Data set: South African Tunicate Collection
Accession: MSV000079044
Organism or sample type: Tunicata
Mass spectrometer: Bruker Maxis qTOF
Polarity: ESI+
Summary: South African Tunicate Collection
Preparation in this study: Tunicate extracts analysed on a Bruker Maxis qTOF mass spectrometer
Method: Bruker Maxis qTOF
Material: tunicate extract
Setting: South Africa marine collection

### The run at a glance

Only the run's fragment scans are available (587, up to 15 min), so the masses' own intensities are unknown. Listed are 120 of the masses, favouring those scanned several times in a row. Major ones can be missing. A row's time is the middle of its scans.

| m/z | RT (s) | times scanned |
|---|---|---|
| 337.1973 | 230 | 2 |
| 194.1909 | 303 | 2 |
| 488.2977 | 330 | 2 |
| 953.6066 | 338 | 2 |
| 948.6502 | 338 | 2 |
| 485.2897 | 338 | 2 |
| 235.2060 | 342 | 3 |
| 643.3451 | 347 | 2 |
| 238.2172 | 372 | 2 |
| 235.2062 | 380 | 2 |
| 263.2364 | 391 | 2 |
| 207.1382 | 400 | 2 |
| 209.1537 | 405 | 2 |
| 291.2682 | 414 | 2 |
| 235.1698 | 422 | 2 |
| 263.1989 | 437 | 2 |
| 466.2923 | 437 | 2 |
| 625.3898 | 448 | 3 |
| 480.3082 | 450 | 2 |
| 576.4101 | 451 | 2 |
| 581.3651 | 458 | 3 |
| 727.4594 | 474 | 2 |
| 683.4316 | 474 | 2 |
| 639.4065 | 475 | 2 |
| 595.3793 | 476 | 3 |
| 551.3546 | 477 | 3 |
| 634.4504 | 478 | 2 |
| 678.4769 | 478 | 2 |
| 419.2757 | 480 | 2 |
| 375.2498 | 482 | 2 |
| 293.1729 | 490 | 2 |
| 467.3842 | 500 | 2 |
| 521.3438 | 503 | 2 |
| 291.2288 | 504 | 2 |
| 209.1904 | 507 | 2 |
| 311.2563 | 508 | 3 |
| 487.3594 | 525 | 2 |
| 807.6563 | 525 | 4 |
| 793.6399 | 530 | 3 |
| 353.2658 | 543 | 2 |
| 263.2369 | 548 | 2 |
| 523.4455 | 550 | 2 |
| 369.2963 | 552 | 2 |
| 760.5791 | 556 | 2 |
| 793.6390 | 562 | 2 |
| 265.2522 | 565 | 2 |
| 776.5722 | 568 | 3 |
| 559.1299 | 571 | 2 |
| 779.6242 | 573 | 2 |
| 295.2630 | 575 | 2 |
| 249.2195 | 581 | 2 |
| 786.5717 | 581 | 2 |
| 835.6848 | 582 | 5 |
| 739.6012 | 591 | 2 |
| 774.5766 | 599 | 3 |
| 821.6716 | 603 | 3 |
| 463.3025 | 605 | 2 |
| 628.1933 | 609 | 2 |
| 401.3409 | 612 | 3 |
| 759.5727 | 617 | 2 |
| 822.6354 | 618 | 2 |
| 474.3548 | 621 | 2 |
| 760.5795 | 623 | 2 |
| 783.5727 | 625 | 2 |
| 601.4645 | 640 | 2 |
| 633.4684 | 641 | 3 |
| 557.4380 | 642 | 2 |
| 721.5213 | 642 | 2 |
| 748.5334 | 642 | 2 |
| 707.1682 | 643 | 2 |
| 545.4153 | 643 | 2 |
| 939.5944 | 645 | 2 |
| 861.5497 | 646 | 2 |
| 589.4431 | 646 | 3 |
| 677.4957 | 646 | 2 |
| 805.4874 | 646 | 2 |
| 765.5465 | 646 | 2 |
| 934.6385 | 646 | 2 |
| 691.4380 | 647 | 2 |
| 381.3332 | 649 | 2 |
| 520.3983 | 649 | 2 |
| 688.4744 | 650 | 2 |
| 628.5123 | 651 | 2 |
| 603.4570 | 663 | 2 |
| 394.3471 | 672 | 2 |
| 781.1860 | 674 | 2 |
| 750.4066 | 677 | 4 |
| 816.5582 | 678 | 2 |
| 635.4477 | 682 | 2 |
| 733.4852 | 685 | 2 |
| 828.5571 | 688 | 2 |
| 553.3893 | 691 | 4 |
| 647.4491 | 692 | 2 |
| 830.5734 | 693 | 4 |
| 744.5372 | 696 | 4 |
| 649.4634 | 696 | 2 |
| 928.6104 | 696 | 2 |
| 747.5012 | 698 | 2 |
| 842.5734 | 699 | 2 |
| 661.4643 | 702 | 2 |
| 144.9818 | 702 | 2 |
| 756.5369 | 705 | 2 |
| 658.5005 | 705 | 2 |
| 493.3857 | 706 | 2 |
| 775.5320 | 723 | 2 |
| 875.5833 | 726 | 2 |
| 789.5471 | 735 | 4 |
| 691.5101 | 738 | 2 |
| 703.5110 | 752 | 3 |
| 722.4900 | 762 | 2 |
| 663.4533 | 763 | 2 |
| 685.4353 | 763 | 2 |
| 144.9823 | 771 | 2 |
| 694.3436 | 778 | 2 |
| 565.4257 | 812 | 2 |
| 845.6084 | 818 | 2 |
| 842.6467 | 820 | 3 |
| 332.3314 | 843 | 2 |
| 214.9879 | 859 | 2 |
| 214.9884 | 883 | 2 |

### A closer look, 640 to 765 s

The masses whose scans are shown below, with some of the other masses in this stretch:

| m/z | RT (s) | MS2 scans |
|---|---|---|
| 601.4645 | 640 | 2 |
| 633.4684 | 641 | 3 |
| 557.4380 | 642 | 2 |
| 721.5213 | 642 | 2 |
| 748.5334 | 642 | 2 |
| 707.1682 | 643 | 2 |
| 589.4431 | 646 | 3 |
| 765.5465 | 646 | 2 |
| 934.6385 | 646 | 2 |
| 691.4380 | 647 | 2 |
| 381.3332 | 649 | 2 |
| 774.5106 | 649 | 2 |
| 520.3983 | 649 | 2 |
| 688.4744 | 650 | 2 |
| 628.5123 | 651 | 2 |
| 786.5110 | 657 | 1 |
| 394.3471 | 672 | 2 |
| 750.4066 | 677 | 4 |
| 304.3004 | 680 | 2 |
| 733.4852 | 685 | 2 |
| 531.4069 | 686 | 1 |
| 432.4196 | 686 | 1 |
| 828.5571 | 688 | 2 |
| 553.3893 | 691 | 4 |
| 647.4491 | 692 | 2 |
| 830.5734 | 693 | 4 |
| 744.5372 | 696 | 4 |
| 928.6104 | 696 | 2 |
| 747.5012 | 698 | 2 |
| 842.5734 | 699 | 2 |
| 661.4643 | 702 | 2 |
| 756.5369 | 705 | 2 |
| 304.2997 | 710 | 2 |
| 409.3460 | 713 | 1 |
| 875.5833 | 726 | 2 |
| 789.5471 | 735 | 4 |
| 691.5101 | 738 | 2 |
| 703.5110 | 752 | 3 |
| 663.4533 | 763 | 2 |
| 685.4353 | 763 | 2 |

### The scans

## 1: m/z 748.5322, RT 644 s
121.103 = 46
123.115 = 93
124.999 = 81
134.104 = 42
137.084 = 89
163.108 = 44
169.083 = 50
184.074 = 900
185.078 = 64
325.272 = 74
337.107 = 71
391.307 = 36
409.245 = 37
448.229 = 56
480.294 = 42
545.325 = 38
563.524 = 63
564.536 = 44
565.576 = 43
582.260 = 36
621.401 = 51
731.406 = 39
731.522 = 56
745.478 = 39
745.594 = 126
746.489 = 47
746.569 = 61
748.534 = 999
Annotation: Ion formula probably C43H75NO7P+. A better scan would help confirm this.
Annotated peaks: 124.999 C2H6O4P+ | 184.074 C5H15NO4P+ | 325.272 C20H37O3+ | 448.229 C24H35NO5P+ | 563.524 C40H67O+ | 564.536 C36H70NO3+ | 565.576 C41H73+ | 748.534 C43H75NO7P+ (precursor)

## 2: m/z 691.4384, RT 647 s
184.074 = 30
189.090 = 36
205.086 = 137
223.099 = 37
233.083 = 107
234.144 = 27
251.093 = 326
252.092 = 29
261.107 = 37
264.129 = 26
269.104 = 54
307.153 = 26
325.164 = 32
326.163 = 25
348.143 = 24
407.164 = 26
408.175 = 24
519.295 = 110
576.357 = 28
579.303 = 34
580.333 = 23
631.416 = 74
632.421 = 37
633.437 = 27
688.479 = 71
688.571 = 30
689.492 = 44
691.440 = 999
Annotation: Ion formula probably C37H64NaO10+.
Annotated peaks: 205.086 C12H13O3+ | 233.083 C13H13O4+ | 251.093 C13H15O5+ | 269.104 C13H17O6+ | 519.295 C27H44NaO8+ | 631.416 C35H60NaO8+ | 691.440 C37H64NaO10+ (precursor)

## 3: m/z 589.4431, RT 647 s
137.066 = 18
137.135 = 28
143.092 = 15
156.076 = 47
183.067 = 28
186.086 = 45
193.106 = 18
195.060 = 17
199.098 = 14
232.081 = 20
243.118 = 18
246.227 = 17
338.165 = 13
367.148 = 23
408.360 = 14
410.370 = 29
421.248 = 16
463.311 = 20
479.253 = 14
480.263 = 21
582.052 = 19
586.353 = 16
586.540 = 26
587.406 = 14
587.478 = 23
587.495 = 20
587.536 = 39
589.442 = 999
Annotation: Small ions: 143.092 C5H11N4O+.

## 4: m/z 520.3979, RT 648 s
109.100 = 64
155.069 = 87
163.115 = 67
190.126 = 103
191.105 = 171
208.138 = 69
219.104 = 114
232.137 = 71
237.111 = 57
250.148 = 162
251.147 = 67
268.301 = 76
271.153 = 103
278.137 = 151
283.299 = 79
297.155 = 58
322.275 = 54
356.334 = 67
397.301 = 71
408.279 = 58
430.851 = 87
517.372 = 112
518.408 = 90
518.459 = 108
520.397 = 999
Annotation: Ion formula probably C31H54NO5+.

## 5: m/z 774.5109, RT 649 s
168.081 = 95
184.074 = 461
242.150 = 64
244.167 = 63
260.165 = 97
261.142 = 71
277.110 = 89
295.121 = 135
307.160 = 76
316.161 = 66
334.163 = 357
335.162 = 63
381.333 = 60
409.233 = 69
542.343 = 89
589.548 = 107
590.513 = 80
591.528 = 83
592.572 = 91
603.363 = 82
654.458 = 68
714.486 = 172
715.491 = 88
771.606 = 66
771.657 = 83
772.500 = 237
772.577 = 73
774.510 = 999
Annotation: Fragments are those of a phosphatidylcholine. Mass fits PC 36:8, C44H72NO8P, as [M+H]+.
Annotated peaks: 168.081 C12H10N+ | 184.074 C5H15NO4P+ | 242.150 C9H25NO4P+ | 260.165 C16H22NO2+ | 542.343 C32H49NO4P+ | 590.513 C37H68NO4+ | 654.458 C43H60NO4+ | 714.486 C42H69NO6P+ | 774.510 C44H73NO8P+ (precursor)

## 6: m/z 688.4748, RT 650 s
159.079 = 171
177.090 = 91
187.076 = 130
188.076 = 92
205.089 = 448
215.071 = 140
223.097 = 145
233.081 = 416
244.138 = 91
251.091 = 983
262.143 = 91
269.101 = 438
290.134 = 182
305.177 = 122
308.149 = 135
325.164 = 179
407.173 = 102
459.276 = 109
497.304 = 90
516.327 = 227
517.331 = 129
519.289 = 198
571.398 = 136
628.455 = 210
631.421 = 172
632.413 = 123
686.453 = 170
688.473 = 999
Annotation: Neutral losses: C4H8 to 632.413, C2H4O2 to 628.455.

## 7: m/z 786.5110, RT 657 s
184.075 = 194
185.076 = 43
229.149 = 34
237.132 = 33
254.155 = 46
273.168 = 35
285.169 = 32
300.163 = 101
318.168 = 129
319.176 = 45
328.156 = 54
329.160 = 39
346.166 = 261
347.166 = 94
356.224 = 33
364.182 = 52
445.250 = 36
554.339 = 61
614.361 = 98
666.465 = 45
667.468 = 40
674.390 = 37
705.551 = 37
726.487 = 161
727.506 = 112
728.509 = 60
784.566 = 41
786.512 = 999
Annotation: Level 4: C45H73NO8P+.
Annotated peaks: 254.155 C17H20NO+ | 285.169 C15H25O5+ | 318.168 C11H29NO7P+ | 328.156 C19H22NO4+ | 347.166 C23H23O3+ | 356.224 C22H30NO3+ | 445.250 C26H38O4P+ | 554.339 C33H49NO4P+ | 614.361 C35H53NO6P+ | 666.465 C41H65NO4P+ | 667.468 C38H68O7P+ | 726.487 C43H69NO6P+ | 727.506 C44H72O6P+ | 786.512 C45H73NO8P+ (precursor)

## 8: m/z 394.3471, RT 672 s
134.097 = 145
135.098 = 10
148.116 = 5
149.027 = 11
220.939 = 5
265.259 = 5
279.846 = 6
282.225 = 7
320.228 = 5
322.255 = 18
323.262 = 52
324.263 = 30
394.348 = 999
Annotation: Tentatively DODPA, CC(C)(C)CC(C)(C)c1ccc(Nc2ccc(C(C)(C)CC(C)(C)C)cc2)cc1 (C28H43N, [M+H]+). Class: Benzene and substituted derivatives.
Chance of each structure for C28H43N [M+H]+: DODPA, CC(C)(C)CC(C)(C)c1ccc(Nc2ccc(C(C)(C)CC(C)(C)C)cc2)cc1 (0.70) | CCCCCC(C)(C)c1ccc(Nc2ccc(C(C)(C)CCCCC)cc2)cc1 (0.12) | CCC(C)(C)C(C)(C)c1ccc(Nc2ccc(C(C)(C)C(C)(C)CC)cc2)cc1 (0.04) | something else (0.14)
Annotated peaks: 134.097 C9H12N+ | 322.255 C23H32N+ | 394.348 C28H44N+ (precursor)

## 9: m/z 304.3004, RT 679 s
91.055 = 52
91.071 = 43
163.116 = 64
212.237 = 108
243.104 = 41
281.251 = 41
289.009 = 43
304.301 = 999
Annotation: Tentatively Benzododecinium, CCCCCCCCCCCC[N+](C)(C)Cc1ccccc1 or a related isomer (C21H38N, [M]+).

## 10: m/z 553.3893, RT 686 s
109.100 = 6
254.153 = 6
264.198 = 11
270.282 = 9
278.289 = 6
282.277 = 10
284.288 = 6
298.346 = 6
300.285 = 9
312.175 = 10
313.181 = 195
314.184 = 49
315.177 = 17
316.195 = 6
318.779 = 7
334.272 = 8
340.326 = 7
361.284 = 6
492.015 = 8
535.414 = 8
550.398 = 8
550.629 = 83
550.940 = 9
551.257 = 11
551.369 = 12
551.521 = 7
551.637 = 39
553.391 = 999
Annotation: Ion formula probably C30H58NaO5S+.
Chance of each structure for C30H58O5S [M+Na]+: Didodecyl 3,3'-sulphinylbispropionate, CCCCCCCCCCCCOC(=O)CC[S+]([O-])CCC(=O)OCCCCCCCCCCCC (0.48) | something else (0.52)
Annotated peaks: 313.181 C15H30NaO3S+ | 553.391 C30H58NaO5S+ (precursor)

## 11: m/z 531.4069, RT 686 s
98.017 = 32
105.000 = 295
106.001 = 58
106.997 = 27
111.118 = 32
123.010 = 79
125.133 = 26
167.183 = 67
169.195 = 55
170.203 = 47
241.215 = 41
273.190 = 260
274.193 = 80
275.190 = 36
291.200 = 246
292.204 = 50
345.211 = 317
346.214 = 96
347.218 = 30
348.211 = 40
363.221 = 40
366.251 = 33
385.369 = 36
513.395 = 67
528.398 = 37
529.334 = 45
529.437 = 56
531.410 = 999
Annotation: C30H58O5S, [M+H]+: CCCCCCCCCCCCOC(=O)CCSCCC(=O)OCCCCCCC(O)CCCCC or an isomer (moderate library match). Chain, branch and double-bond positions are not determined. (Organic acids and derivatives > Carboxylic acids and derivatives).
Annotated peaks: 105.000 C3H5O2S+ | 111.118 C8H15+ | 125.133 C9H17+ | 169.195 C12H25+ | 241.215 C15H29O2+ | 273.190 C15H29O2S+ | 291.200 C15H31O3S+ | 345.211 C18H33O4S+ | 363.221 C18H35O5S+ | 513.395 C30H57O4S+ | 531.410 C30H59O5S+ (precursor)

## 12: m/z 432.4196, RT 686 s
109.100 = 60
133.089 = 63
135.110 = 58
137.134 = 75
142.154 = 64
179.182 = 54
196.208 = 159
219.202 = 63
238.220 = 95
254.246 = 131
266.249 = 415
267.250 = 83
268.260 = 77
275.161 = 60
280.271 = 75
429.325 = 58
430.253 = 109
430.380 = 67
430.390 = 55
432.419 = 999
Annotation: Tentative formulas, best first: C29H54NO+ 0.40. Small ions: 137.134 C10H17+.

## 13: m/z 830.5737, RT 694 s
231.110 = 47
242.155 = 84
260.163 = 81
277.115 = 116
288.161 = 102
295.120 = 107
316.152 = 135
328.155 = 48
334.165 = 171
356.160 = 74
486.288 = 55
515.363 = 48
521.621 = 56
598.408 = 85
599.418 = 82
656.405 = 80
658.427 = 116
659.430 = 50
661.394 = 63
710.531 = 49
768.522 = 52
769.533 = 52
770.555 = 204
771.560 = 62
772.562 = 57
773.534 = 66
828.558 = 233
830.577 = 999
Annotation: Neutral losses: C2H4O2 to 770.555.

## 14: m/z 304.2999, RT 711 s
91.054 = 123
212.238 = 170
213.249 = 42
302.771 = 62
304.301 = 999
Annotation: The ion is C21H38N+. Class: Benzene and substituted derivatives.
Annotated peaks: 91.054 C7H7+ | 212.238 C14H30N+ | 304.301 C21H38N+ (precursor)

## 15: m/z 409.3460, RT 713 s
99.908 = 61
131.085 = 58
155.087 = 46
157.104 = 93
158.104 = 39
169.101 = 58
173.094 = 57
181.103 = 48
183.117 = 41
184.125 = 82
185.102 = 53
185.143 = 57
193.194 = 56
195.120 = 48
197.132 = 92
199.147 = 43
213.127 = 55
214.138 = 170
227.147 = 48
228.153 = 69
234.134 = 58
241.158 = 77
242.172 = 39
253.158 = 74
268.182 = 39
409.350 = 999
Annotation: Ion formula probably C29H45O+.
Chance of each structure for C29H44O [M+H]+: C=CC1=CCC(O)CC1=CC=C1CCCC2(C)C1CCC2C(C)C=CC(C)C(C)C (0.05) | CCC(CCC(C)C1CCC2C3=C(CCC21C)C1(C)CCC(=O)C=C1C=C3)C(C)C (0.05) | something else (0.90)
Annotated peaks: 131.085 C10H11+ | 155.087 C12H11+ | 169.101 C13H13+ | 183.117 C14H15+ | 193.194 C14H25+ | 197.132 C15H17+ | 199.147 C15H19+ | 213.127 C15H17O+ | 241.158 C17H21O+ | 253.158 C18H21O+ | 409.350 C29H45O+ (precursor)

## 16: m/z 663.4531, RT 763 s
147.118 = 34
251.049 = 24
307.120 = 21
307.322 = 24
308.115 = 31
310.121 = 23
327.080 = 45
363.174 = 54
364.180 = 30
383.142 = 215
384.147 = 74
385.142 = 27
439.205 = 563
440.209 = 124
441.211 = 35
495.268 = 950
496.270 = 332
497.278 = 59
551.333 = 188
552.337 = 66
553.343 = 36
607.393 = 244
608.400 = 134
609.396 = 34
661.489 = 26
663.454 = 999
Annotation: C42H63O4P, seen as [M+H]+. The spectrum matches Tris(2,4-di-tert-butylphenyl)phosphate, CC(C)(C)c1ccc(OP(=O)(Oc2ccc(C(C)(C)C)cc2C(C)(C)C)Oc2ccc(C(C)(C)C)cc2C(C)(C)C)c(C(C)(C)C)c1 (MSI level 2). Class: Organic acids and derivatives > Organic phosphoric acids and derivatives.
Annotated peaks: 383.142 C22H24O4P+ | 439.205 C26H32O4P+ | 495.268 C30H40O4P+ | 497.278 C30H42O4P+ | 551.333 C34H48O4P+ | 607.393 C38H56O4P+ | 663.454 C42H64O4P+ (precursor)

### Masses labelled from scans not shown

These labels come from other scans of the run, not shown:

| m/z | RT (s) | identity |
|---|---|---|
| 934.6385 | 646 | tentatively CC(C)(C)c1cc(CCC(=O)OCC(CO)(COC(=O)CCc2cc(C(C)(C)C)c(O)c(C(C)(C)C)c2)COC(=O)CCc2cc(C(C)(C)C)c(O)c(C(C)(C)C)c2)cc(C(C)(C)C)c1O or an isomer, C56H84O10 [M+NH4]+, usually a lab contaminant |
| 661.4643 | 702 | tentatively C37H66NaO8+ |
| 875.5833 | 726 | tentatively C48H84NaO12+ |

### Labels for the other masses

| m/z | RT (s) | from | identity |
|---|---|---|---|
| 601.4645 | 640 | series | likely a PEG-type polymer or detergent, one of a series with steps of C2H4O |
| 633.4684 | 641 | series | likely a PEG-type polymer or detergent, one of a series with steps of C2H4O |
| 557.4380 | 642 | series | likely a PEG-type polymer or detergent, one of a series with steps of C2H4O |
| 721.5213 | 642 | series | likely a PEG-type polymer or detergent, one of a series with steps of C2H4O |
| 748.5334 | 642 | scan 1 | tentatively C43H75NO7P+ |
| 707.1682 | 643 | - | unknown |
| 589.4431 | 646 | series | likely a PEG-type polymer or detergent, one of a series with steps of C2H4O |
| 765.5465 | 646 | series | likely a PEG-type polymer or detergent, one of a series with steps of C2H4O |
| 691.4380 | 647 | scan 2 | tentatively C37H64NaO10+ |
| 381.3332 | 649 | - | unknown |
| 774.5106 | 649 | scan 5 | PC 36:8, C44H72NO8P [M+H]+ |
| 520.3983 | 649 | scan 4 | tentatively C31H54NO5+ |
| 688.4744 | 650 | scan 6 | unknown |
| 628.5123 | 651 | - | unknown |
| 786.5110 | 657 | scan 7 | C45H73NO8P+ |
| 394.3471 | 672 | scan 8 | tentatively DODPA, C28H43N [M+H]+, usually a lab contaminant |
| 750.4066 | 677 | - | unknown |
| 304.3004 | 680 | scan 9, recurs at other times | tentatively Benzododecinium or an isomer, C21H38N [M]+, usually a lab contaminant (perhaps background, or a peak's tail) |
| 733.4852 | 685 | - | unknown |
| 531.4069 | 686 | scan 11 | tentatively CCCCCCCCCCCCOC(=O)CCSCCC(=O)OCCCCCCC(O)CCCCC or an isomer, C30H58O5S [M+H]+, usually a lab contaminant |
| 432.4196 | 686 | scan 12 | unknown |
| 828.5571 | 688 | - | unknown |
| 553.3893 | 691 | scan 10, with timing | probably [M+Na]+ of the molecule that gives 531.4069 (tentatively CCCCCCCCCCCCOC(=O)CCSCCC(=O)OCCCCCCC(O)CCCCC or an isomer), usually a lab contaminant |
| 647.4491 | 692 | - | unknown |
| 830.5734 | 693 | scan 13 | unknown |
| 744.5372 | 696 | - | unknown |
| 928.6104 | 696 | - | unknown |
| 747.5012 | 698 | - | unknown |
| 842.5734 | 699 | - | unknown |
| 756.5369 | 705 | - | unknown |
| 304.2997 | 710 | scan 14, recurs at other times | C21H38N+ (perhaps background, or a peak's tail) |
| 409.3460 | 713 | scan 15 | tentatively C29H45O+ |
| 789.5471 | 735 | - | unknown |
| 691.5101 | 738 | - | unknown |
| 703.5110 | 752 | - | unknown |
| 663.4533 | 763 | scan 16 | putatively Tris(2,4-di-tert-butylphenyl)phosphate, C42H63O4P [M+H]+, usually a lab contaminant |
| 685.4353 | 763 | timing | probably [M+Na]+ of the molecule that gives 663.4533 (putatively Tris(2,4-di-tert-butylphenyl)phosphate), usually a lab contaminant |

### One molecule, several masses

- At 686 s, 2 masses probably come from one molecule, tentatively CCCCCCCCCCCCOC(=O)CCSCCC(=O)OCCCCCCC(O)CCCCC or an isomer (C30H58O5S), usually a lab contaminant: 531.4069 [M+H]+ and 553.3893 [M+Na]+.
- At 763 s, 2 masses probably come from one molecule, putatively Tris(2,4-di-tert-butylphenyl)phosphate (C42H63O4P), usually a lab contaminant: 663.4533 [M+H]+ and 685.4353 [M+Na]+.